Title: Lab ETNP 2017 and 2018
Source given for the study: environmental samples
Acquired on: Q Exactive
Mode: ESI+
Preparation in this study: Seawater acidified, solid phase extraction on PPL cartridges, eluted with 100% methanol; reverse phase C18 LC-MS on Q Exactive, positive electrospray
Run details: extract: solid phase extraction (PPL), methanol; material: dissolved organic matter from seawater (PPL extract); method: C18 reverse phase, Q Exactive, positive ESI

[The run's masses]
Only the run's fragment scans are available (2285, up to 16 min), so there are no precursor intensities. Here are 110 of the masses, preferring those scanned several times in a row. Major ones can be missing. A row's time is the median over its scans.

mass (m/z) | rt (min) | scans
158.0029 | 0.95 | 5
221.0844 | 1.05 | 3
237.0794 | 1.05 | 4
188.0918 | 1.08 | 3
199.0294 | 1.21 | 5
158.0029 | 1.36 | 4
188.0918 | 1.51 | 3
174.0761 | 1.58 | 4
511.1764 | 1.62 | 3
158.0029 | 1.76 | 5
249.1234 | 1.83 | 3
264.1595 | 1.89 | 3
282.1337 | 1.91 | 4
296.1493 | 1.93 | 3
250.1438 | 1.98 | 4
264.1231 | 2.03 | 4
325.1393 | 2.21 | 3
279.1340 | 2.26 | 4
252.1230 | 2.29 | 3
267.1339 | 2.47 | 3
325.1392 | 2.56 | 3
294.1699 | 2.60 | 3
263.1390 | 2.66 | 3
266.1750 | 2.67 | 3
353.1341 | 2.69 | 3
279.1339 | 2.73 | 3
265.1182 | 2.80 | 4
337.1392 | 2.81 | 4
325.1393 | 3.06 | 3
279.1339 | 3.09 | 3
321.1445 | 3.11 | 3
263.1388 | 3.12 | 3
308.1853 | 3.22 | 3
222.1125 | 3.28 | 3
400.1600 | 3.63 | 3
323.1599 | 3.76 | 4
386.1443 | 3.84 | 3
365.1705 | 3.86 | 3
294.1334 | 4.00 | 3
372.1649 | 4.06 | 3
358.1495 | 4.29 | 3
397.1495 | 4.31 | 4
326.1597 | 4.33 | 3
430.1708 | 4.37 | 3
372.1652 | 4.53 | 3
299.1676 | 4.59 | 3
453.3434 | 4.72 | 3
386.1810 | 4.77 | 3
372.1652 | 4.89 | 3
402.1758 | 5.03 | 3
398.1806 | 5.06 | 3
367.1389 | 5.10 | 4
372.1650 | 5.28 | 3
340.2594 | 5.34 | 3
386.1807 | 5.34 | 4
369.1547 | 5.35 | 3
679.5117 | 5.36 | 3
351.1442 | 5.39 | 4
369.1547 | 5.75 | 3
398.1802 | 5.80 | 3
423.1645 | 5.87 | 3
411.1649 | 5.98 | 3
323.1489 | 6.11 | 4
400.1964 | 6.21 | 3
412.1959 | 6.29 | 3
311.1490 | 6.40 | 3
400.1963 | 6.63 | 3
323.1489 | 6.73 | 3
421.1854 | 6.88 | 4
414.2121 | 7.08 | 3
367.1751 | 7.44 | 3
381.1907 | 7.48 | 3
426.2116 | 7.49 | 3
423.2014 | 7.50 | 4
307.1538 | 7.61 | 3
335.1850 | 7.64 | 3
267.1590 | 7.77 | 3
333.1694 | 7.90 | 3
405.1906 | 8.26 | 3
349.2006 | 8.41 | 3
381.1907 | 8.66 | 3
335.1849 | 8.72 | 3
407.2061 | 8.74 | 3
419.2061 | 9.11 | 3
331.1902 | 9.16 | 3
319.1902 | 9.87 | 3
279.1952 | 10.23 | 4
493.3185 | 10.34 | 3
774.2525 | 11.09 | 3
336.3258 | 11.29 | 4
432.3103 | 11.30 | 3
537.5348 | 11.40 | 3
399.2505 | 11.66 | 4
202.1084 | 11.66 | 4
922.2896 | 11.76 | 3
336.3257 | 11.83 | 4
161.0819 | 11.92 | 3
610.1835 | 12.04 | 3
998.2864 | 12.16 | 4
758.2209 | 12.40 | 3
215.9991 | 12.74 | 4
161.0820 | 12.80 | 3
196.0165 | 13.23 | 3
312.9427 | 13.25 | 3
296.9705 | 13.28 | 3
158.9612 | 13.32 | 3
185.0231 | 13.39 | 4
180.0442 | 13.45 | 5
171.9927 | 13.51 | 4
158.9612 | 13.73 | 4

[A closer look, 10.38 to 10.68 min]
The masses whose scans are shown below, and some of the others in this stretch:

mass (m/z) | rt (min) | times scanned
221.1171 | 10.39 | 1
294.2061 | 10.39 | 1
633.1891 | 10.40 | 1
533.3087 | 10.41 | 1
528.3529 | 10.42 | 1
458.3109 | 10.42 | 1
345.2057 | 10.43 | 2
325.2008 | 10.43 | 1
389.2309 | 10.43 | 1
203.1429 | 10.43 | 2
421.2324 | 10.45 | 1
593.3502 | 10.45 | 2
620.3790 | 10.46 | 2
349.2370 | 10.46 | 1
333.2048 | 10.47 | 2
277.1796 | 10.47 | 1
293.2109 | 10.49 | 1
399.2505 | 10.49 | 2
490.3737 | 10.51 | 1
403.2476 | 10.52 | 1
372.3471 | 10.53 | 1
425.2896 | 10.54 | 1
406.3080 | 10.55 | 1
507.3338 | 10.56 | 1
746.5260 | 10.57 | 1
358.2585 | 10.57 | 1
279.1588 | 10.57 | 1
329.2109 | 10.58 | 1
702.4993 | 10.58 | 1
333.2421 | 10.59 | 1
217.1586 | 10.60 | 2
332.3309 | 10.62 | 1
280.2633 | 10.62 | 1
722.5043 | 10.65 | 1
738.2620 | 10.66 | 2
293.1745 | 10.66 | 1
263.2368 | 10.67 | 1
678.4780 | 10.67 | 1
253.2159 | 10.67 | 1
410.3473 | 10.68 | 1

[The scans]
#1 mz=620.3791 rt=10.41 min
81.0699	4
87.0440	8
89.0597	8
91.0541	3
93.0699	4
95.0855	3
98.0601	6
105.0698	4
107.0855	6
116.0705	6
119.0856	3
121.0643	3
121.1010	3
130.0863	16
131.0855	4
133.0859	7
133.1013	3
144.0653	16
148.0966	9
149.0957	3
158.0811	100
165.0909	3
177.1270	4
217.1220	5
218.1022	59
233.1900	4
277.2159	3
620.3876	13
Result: Candidate ion formulas, none certain: C34H54NO9+ 0.81. If C34H54NO9+: peaks explained: 218.1022 C9H16NO5+, 217.1220 C14H17O2+, 158.0811 C7H12NO3+, 131.0855 C10H11+, 107.0855 C8H11+, 105.0698 C8H9+, 87.0440 C4H7O2+.

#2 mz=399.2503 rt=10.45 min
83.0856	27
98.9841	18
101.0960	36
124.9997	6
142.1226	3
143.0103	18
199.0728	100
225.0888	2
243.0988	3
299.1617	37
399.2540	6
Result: [M+H]+, C18H39O7P, O(CCCC)CCOP(=O)(OCCOCCCC)OCCOCCCC, Tri(butoxyethyl)phosphate [level 2]. Compound class: Organic acids and derivatives / Organic phosphoric acids and derivatives.
Annotated peaks:
  83.0856 = C6H11+
  98.9841 = H4O4P+
  101.0960 = C6H13O+ (*CCOCCCC)
  124.9997 = C2H6O4P+
  143.0103 = C2H8O5P+
  199.0728 = C6H16O5P+
  225.0888 = C8H18O5P+
  243.0988 = C8H20O6P+
  299.1617 = C12H28O6P+ (*OP(=O)(OCCOCCCC)OCCOCCCC)
  399.2540 = precursor

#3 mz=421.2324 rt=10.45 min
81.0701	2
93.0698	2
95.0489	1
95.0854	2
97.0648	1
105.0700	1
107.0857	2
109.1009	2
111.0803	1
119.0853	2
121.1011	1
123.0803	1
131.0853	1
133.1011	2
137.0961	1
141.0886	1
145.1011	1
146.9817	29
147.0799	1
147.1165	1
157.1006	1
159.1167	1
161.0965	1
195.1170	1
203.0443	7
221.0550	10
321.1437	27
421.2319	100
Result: Comes out with scan 2, and the two masses fit one molecule, C18H39O7P, as [M+H]+ there and [M+Na]+ here. So this ion is probably C18H39NaO7P+.
Annotated peaks:
  81.0701 = C6H9+
  93.0698 = C7H9+
  95.0489 = C6H7O+
  95.0854 = C7H11+
  107.0857 = C8H11+
  109.1009 = C8H13+
  119.0853 = C9H11+
  121.1011 = C9H13+
  123.0803 = C8H11O+
  133.1011 = C10H13+
  141.0886 = C6H14NaO2+
  145.1011 = C11H13+
  146.9817 = C2H5NaO4P+
  157.1006 = C12H13+
  161.0965 = C11H13O+
  203.0443 = C6H13NaO4P+
  221.0550 = C6H15NaO5P+
  321.1437 = C12H27NaO6P+
  421.2319 = precursor
Ranked candidates for C18H39O7P [M+Na]+:
  16% Tri(butoxyethyl)phosphate, CCCCOCCOP(=O)(OCCOCCCC)OCCOCCCC
  84% none of these

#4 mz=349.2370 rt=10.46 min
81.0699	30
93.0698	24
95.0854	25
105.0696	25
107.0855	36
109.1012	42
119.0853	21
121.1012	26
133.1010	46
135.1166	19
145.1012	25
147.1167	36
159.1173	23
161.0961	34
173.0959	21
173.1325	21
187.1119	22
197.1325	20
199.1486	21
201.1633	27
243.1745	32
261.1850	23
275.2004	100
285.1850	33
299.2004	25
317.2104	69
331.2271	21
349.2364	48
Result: Ion formula C21H33O4+; adduct and structure open. (p = 1.00).
Annotated peaks:
  81.0699 = C6H9+
  93.0698 = C7H9+
  95.0854 = C7H11+
  105.0696 = C8H9+
  107.0855 = C8H11+
  109.1012 = C8H13+
  119.0853 = C9H11+
  121.1012 = C9H13+
  133.1010 = C10H13+
  135.1166 = C10H15+
  145.1012 = C11H13+
  147.1167 = C11H15+
  159.1173 = C12H15+
  161.0961 = C11H13O+
  173.0959 = C12H13O+
  173.1325 = C13H17+
  187.1119 = C13H15O+
  199.1486 = C15H19+
  201.1633 = C15H21+
  243.1745 = C17H23O+
  261.1850 = C17H25O2+
  275.2004 = C18H27O2+
  285.1850 = C19H25O2+
  299.2004 = C20H27O2+
  317.2104 = C20H29O3+
  331.2271 = C21H31O3+
  349.2364 = precursor

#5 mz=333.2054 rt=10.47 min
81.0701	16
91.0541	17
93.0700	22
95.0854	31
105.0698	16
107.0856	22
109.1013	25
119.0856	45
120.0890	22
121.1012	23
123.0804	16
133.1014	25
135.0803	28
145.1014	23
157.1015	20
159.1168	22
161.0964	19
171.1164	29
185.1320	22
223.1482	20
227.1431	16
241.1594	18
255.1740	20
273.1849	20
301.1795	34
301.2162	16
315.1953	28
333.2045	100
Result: Likely formula C20H28O4 ([M+H]+, ion C20H29O4+). (p = 0.83).
Annotated peaks:
  81.0701 = C6H9+
  91.0541 = C7H7+
  93.0700 = C7H9+
  95.0854 = C7H11+
  105.0698 = C8H9+
  107.0856 = C8H11+
  109.1013 = C8H13+
  119.0856 = C9H11+
  121.1012 = C9H13+
  123.0804 = C8H11O+
  133.1014 = C10H13+
  135.0803 = C9H11O+
  145.1014 = C11H13+
  157.1015 = C12H13+
  159.1168 = C12H15+
  161.0964 = C11H13O+
  171.1164 = C13H15+
  185.1320 = C14H17+
  223.1482 = C17H19+
  227.1431 = C16H19O+
  241.1594 = C17H21O+
  255.1740 = C18H23O+
  273.1849 = C18H25O2+
  301.1795 = C19H25O3+
  315.1953 = C20H27O3+
  333.2045 = precursor
Ranked candidates for C20H28O4 [M+H]+:
  6% COC12CCC3(C)C(CCC4C5(C)CCCC43OC5=O)(C1)C(=O)C2
  6% Gibberellin A12, C=C1CC23CC1CCC2C1(C)CCCC(C)(C(=O)O)C1C3C(=O)O
  88% none of these

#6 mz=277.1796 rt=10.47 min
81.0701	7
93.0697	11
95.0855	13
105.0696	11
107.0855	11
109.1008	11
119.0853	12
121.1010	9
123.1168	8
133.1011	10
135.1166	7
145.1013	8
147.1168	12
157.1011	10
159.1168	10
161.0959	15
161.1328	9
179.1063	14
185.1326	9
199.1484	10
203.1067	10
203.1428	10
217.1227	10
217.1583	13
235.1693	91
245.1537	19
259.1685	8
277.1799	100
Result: Ion formula C17H25O3+; adduct and structure open. (p = 0.99).
Annotated peaks:
  81.0701 = C6H9+
  93.0697 = C7H9+
  95.0855 = C7H11+
  105.0696 = C8H9+
  107.0855 = C8H11+
  109.1008 = C8H13+
  119.0853 = C9H11+
  121.1010 = C9H13+
  123.1168 = C9H15+
  133.1011 = C10H13+
  135.1166 = C10H15+
  145.1013 = C11H13+
  147.1168 = C11H15+
  157.1011 = C12H13+
  159.1168 = C12H15+
  161.0959 = C11H13O+
  161.1328 = C12H17+
  179.1063 = C11H15O2+
  185.1326 = C14H17+
  199.1484 = C15H19+
  203.1067 = C13H15O2+
  203.1428 = C14H19O+
  217.1227 = C14H17O2+
  217.1583 = C15H21O+
  235.1693 = C15H23O2+
  245.1537 = C16H21O2+
  259.1685 = C17H23O2+
  277.1799 = precursor

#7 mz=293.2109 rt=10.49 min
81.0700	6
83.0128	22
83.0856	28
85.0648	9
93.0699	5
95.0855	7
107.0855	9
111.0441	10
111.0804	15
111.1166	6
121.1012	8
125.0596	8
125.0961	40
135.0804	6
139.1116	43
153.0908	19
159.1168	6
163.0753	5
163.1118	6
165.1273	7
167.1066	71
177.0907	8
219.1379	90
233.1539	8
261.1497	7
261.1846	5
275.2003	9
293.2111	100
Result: Ion formula C18H29O3+; adduct and structure open. (p = 0.94).
Annotated peaks:
  81.0700 = C6H9+
  83.0128 = C4H3O2+
  83.0856 = C6H11+
  85.0648 = C5H9O+
  93.0699 = C7H9+
  95.0855 = C7H11+
  107.0855 = C8H11+
  111.0441 = C6H7O2+
  111.0804 = C7H11O+
  111.1166 = C8H15+
  121.1012 = C9H13+
  125.0596 = C7H9O2+
  125.0961 = C8H13O+
  135.0804 = C9H11O+
  139.1116 = C9H15O+
  153.0908 = C9H13O2+
  159.1168 = C12H15+
  163.0753 = C10H11O2+
  163.1118 = C11H15O+
  165.1273 = C11H17O+
  167.1066 = C10H15O2+
  177.0907 = C11H13O2+
  219.1379 = C14H19O2+
  233.1539 = C15H21O2+
  261.1846 = C17H25O2+
  275.2003 = C18H27O2+
  293.2111 = precursor

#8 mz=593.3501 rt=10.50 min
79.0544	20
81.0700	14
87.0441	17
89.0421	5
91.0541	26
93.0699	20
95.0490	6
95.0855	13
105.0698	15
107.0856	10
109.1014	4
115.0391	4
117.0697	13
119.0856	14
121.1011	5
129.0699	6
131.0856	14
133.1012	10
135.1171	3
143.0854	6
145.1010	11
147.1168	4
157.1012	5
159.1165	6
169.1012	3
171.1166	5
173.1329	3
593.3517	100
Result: Fragments with one fitting formula: 173.1329 C13H17+, 171.1166 C13H15+, 169.1012 C13H13+, 159.1165 C12H15+, 157.1012 C12H13+, 147.1168 C11H15+, 145.1010 C11H13+, 143.0854 C11H11+, 135.1171 C10H15+, 133.1012 C10H13+, 131.0856 C10H11+, 129.0699 C10H9+, 121.1011 C9H13+, 119.0856 C9H11+, 117.0697 C9H9+, 115.0391 C5H7O3+, 109.1014 C8H13+, 107.0856 C8H11+, 105.0698 C8H9+, 95.0855 C7H11+, 95.0490 C6H7O+, 93.0699 C7H9+, 91.0541 C7H7+, 87.0441 C4H7O2+, 81.0700 C6H9+, 79.0544 C6H7+. Commonly read as 91.0541 (benzyl or tropylium), though other structures fit. Candidate ion formulas, none certain: C33H53O7S+ 0.14; C27H54NaO12+ 0.09.

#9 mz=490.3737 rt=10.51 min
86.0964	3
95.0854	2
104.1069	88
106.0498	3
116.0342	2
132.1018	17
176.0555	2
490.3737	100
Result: Ion formula C26H52NO7+; adduct and structure open. (p = 0.99).
Annotated peaks:
  104.1069 = C5H14NO+
  132.1018 = C6H14NO2+
  490.3737 = precursor

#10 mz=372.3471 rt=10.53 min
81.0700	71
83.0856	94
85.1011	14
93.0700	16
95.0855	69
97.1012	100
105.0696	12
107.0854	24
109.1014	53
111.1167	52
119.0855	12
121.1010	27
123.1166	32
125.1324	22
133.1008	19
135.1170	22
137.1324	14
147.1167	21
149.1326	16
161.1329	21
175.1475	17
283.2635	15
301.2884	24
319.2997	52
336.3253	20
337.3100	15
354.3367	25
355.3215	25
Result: Ion formula C22H46NO3+; adduct and structure open. (p = 1.00).
Annotated peaks:
  81.0700 = C6H9+
  83.0856 = C6H11+
  85.1011 = C6H13+
  93.0700 = C7H9+
  95.0855 = C7H11+
  97.1012 = C7H13+
  105.0696 = C8H9+
  107.0854 = C8H11+
  109.1014 = C8H13+
  111.1167 = C8H15+
  119.0855 = C9H11+
  121.1010 = C9H13+
  123.1166 = C9H15+
  125.1324 = C9H17+
  133.1008 = C10H13+
  135.1170 = C10H15+
  137.1324 = C10H17+
  147.1167 = C11H15+
  149.1326 = C11H17+
  161.1329 = C12H17+
  175.1475 = C13H19+
  283.2635 = C18H35O2+
  301.2884 = C22H37+
  319.2997 = C22H39O+
  336.3253 = C22H42NO+
  337.3100 = C22H41O2+
  354.3367 = C22H44NO2+
  355.3215 = C22H43O3+

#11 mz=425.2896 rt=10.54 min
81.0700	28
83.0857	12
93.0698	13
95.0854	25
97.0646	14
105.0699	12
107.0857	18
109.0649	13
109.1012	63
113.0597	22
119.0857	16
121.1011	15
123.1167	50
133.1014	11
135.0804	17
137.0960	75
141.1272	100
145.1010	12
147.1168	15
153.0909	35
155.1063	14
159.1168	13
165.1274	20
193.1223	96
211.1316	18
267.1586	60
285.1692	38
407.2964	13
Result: Likely formula C24H40O6 ([M+H]+, ion C24H41O6+). (p = 0.70).
Annotated peaks:
  81.0700 = C6H9+
  83.0857 = C6H11+
  93.0698 = C7H9+
  95.0854 = C7H11+
  97.0646 = C6H9O+
  105.0699 = C8H9+
  107.0857 = C8H11+
  109.0649 = C7H9O+
  109.1012 = C8H13+
  113.0597 = C6H9O2+
  119.0857 = C9H11+
  121.1011 = C9H13+
  123.1167 = C9H15+
  133.1014 = C10H13+
  135.0804 = C9H11O+
  137.0960 = C9H13O+
  141.1272 = C9H17O+
  145.1010 = C11H13+
  147.1168 = C11H15+
  153.0909 = C9H13O2+
  155.1063 = C9H15O2+
  159.1168 = C12H15+
  165.1274 = C11H17O+
  193.1223 = C12H17O2+
  267.1586 = C15H23O4+
  285.1692 = C15H25O5+

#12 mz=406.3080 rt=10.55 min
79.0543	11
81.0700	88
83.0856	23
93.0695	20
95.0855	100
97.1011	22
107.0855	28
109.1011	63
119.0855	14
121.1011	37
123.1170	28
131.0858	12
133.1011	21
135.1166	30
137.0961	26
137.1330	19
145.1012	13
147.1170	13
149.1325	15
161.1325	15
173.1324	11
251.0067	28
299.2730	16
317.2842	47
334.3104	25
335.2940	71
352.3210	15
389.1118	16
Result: Fragments with one fitting formula: 173.1324 C13H17+, 161.1325 C12H17+, 149.1325 C11H17+, 147.1170 C11H15+, 145.1012 C11H13+, 137.0961 C9H13O+, 135.1166 C10H15+, 133.1011 C10H13+, 131.0858 C10H11+, 123.1170 C9H15+, 121.1011 C9H13+, 119.0855 C9H11+, 109.1011 C8H13+, 107.0855 C8H11+, 97.1011 C7H13+, 95.0855 C7H11+, 93.0695 C7H9+, 83.0856 C6H11+, 81.0700 C6H9+, 79.0543 C6H7+. Candidate ion formulas, none certain: C21H45NO4P+ 0.42.

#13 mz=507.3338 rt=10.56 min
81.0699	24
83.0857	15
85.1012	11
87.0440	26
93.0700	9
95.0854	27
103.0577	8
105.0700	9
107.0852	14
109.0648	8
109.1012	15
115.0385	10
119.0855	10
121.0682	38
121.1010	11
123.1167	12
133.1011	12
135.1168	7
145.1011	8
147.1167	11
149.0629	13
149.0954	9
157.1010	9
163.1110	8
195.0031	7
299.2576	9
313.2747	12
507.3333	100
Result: Fragments with one fitting formula: 157.1010 C12H13+, 147.1167 C11H15+, 145.1011 C11H13+, 135.1168 C10H15+, 133.1011 C10H13+, 123.1167 C9H15+, 121.1010 C9H13+, 119.0855 C9H11+, 115.0385 C5H7O3+, 109.1012 C8H13+, 109.0648 C7H9O+, 107.0852 C8H11+, 105.0700 C8H9+, 95.0854 C7H11+, 93.0700 C7H9+, 87.0440 C4H7O2+, 85.1012 C6H13+, 83.0857 C6H11+, 81.0699 C6H9+. Candidate ion formulas, none certain: C26H51O7S+ 0.16.

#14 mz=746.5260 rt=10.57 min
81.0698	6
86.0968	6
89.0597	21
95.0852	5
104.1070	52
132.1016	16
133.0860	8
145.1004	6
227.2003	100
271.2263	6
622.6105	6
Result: Best ion formula, uncertain: C36H76NO14+. (p = 0.84).
Annotated peaks:
  81.0698 = C6H9+
  89.0597 = C4H9O2+
  95.0852 = C7H11+
  133.0860 = C6H13O3+
  145.1004 = C11H13+
  227.2003 = C14H27O2+
  271.2263 = C16H31O3+

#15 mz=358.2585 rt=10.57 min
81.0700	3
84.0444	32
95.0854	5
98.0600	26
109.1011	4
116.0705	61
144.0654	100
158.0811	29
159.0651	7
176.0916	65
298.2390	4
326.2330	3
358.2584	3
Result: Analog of aminoadipic-acid-C12:0 (CCCCCCCCCCCC(=O)NC(CCCC(=O)O)C(=O)O); mass difference +14.0157, +CH2. Formula C19H35NO5, [M+H]+. Reads as one more CH2 (methylated form or homolog).
Annotated peaks:
  81.0700 = C6H9+
  84.0444 = C4H6NO+
  95.0854 = C7H11+
  98.0600 = C5H8NO+
  109.1011 = C8H13+
  116.0705 = C5H10NO2+
  144.0654 = C6H10NO3+
  158.0811 = C7H12NO3+
  159.0651 = C7H11O4+
  176.0916 = C7H14NO4+
  326.2330 = C18H32NO4+
  358.2584 = precursor

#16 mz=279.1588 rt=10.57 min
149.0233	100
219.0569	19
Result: Likely formula C16H22O4 ([M+H]+, ion C16H23O4+). (p = 0.90). Likely class: Benzene and substituted derivatives.
Annotated peaks:
  149.0233 = C8H5O3+
Ranked candidates for C16H22O4 [M+H]+:
  26% Dibutyl phthalate, CCCCOC(=O)c1ccccc1C(=O)OCCCC
  7% Diisobutyl phthalate, CC(C)COC(=O)c1ccccc1C(=O)OCC(C)C
  4% Octyl hydrogen phthalate, CCCCCCCCOC(=O)c1ccccc1C(=O)O
  63% none of these

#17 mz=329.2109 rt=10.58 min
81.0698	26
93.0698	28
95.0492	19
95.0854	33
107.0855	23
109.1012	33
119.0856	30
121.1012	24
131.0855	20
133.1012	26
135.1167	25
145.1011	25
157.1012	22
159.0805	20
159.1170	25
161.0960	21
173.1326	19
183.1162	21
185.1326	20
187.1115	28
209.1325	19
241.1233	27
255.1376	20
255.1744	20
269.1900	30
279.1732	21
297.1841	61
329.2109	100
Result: Ion formula C21H29O3+; adduct and structure open. (p = 1.00).
Annotated peaks:
  81.0698 = C6H9+
  93.0698 = C7H9+
  95.0492 = C6H7O+
  95.0854 = C7H11+
  107.0855 = C8H11+
  109.1012 = C8H13+
  119.0856 = C9H11+
  121.1012 = C9H13+
  131.0855 = C10H11+
  133.1012 = C10H13+
  135.1167 = C10H15+
  145.1011 = C11H13+
  157.1012 = C12H13+
  159.0805 = C11H11O+
  159.1170 = C12H15+
  161.0960 = C11H13O+
  173.1326 = C13H17+
  183.1162 = C14H15+
  185.1326 = C14H17+
  187.1115 = C13H15O+
  209.1325 = C16H17+
  255.1376 = C17H19O2+
  255.1744 = C18H23O+
  269.1900 = C19H25O+
  297.1841 = C20H25O2+
  329.2109 = precursor

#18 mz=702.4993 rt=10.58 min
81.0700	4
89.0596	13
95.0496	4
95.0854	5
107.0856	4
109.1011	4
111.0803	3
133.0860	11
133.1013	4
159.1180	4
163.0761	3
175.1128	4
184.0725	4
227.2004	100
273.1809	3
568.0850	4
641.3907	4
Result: [M+NH4]+ of C34H68O13; a weak lead is CCCCCCCCCCCC(=O)OCCOCCOCCOCCOCCOCCOCCOCCOCCOCCOCCO or something close to it. (p = 0.66). Likely class: Fatty Acyls.
Annotated peaks:
  89.0596 = C4H9O2+
  95.0854 = C7H11+
  107.0856 = C8H11+
  133.0860 = C6H13O3+
  227.2004 = C14H27O2+

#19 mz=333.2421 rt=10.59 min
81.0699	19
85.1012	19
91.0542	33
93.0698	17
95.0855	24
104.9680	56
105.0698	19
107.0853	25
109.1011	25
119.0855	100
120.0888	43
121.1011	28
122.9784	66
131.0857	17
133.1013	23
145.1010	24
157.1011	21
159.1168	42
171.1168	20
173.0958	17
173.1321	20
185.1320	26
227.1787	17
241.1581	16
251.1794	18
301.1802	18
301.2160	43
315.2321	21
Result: Ion formula C21H33O3+; adduct and structure open. (p = 1.00).
Annotated peaks:
  81.0699 = C6H9+
  85.1012 = C6H13+
  91.0542 = C7H7+
  93.0698 = C7H9+
  95.0855 = C7H11+
  105.0698 = C8H9+
  107.0853 = C8H11+
  109.1011 = C8H13+
  119.0855 = C9H11+
  121.1011 = C9H13+
  131.0857 = C10H11+
  133.1013 = C10H13+
  145.1010 = C11H13+
  157.1011 = C12H13+
  159.1168 = C12H15+
  171.1168 = C13H15+
  173.0958 = C12H13O+
  173.1321 = C13H17+
  185.1320 = C14H17+
  227.1787 = C17H23+
  251.1794 = C19H23+
  301.2160 = C20H29O2+
  315.2321 = C21H31O2+

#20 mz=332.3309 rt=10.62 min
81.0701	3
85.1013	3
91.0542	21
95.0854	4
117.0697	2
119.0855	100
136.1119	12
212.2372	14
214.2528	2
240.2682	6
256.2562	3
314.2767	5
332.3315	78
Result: [M]+ of C23H42N; a weak lead is dodecyl-[(4-ethylphenyl)methyl]-dimethylazanium, CCCCCCCCCCCC[N+](C)(C)Cc1ccc(CC)cc1 or something close to it. (p = 0.69). Likely class: Benzene and substituted derivatives.
Annotated peaks:
  91.0542 = C7H7+
  119.0855 = C9H11+
  136.1119 = C9H14N+
  212.2372 = C14H30N+
  240.2682 = C16H34N+
  332.3315 = precursor

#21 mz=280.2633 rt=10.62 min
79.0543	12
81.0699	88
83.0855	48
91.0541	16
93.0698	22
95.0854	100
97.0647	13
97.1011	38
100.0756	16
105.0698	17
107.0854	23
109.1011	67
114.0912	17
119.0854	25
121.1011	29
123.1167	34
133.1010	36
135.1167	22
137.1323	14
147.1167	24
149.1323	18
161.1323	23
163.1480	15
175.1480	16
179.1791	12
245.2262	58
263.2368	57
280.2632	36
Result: Ion formula C18H34NO+; adduct and structure open. (p = 0.99). Likely class: Fatty Acyls.
Annotated peaks:
  79.0543 = C6H7+
  81.0699 = C6H9+
  83.0855 = C6H11+
  91.0541 = C7H7+
  93.0698 = C7H9+
  95.0854 = C7H11+
  97.0647 = C6H9O+
  97.1011 = C7H13+
  100.0756 = C5H10NO+
  105.0698 = C8H9+
  107.0854 = C8H11+
  109.1011 = C8H13+
  114.0912 = C6H12NO+
  119.0854 = C9H11+
  121.1011 = C9H13+
  123.1167 = C9H15+
  133.1010 = C10H13+
  135.1167 = C10H15+
  137.1323 = C10H17+
  147.1167 = C11H15+
  149.1323 = C11H17+
  163.1480 = C12H19+
  179.1791 = C13H23+
  245.2262 = C18H29+
  263.2368 = C18H31O+
  280.2632 = precursor

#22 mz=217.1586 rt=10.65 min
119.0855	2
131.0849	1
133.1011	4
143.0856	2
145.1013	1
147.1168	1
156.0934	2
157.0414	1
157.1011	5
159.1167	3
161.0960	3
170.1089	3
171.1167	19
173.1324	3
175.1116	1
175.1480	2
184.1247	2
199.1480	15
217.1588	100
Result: Ion formula C15H21O+; adduct and structure open. (p = 1.00).
Annotated peaks:
  119.0855 = C9H11+
  133.1011 = C10H13+
  143.0856 = C11H11+
  157.1011 = C12H13+
  159.1167 = C12H15+
  161.0960 = C11H13O+
  170.1089 = C13H14+•
  171.1167 = C13H15+
  173.1324 = C13H17+
  175.1116 = C12H15O+
  175.1480 = C13H19+
  184.1247 = C14H16+•
  199.1480 = C15H19+
  217.1588 = precursor

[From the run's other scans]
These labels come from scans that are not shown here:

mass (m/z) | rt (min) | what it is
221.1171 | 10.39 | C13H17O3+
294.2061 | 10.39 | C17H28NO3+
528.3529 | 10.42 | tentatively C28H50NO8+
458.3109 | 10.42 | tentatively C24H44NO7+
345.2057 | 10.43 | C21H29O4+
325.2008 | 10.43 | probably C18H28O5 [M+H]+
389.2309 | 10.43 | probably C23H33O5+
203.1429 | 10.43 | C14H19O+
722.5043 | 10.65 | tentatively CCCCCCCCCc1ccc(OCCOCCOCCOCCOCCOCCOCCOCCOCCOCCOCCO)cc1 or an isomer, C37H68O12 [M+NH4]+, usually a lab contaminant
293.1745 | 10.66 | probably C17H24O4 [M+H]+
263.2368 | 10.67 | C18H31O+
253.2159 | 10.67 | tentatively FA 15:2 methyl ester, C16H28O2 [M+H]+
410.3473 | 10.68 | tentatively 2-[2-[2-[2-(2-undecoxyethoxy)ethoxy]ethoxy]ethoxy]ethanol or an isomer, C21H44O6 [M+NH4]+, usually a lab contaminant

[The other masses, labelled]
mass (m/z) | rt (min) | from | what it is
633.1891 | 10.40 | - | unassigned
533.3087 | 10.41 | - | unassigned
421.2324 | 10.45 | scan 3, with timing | probably [M+Na]+ of the molecule that gives 399.2505 (putatively Tri(butoxyethyl)phosphate), usually a lab contaminant
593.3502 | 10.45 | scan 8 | unassigned
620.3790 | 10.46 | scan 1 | unassigned
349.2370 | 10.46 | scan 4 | C21H33O4+
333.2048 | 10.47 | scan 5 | probably C20H28O4 [M+H]+
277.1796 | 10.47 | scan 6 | C17H25O3+
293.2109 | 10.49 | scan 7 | C18H29O3+
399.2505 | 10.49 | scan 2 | putatively Tri(butoxyethyl)phosphate, C18H39O7P [M+H]+, usually a lab contaminant
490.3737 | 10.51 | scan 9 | C26H52NO7+
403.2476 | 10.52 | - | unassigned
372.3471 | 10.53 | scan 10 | C22H46NO3+
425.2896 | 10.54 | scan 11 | probably C24H40O6 [M+H]+
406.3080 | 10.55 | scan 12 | unassigned
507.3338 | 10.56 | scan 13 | unassigned
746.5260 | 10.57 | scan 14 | tentatively C36H76NO14+
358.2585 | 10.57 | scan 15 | probably C19H35NO5 [M+H]+
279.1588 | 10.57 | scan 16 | probably C16H22O4 [M+H]+
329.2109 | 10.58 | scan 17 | C21H29O3+
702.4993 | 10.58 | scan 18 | tentatively CCCCCCCCCCCC(=O)OCCOCCOCCOCCOCCOCCOCCOCCOCCOCCOCCO or an isomer, C34H68O13 [M+NH4]+, usually a lab contaminant
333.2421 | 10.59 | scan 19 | C21H33O3+
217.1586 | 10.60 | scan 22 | C15H21O+
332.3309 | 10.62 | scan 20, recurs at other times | tentatively dodecyl-[(4-ethylphenyl)methyl]-dimethylazanium or an isomer, C23H42N [M]+, usually a lab contaminant (perhaps background, or a peak's tail)
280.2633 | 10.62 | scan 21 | C18H34NO+
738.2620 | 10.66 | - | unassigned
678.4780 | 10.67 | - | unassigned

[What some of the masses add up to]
- At 10.49 min, 2 masses probably come from one molecule, putatively Tri(butoxyethyl)phosphate (C18H39O7P), usually a lab contaminant: 399.2505 [M+H]+ and 421.2324 [M+Na]+.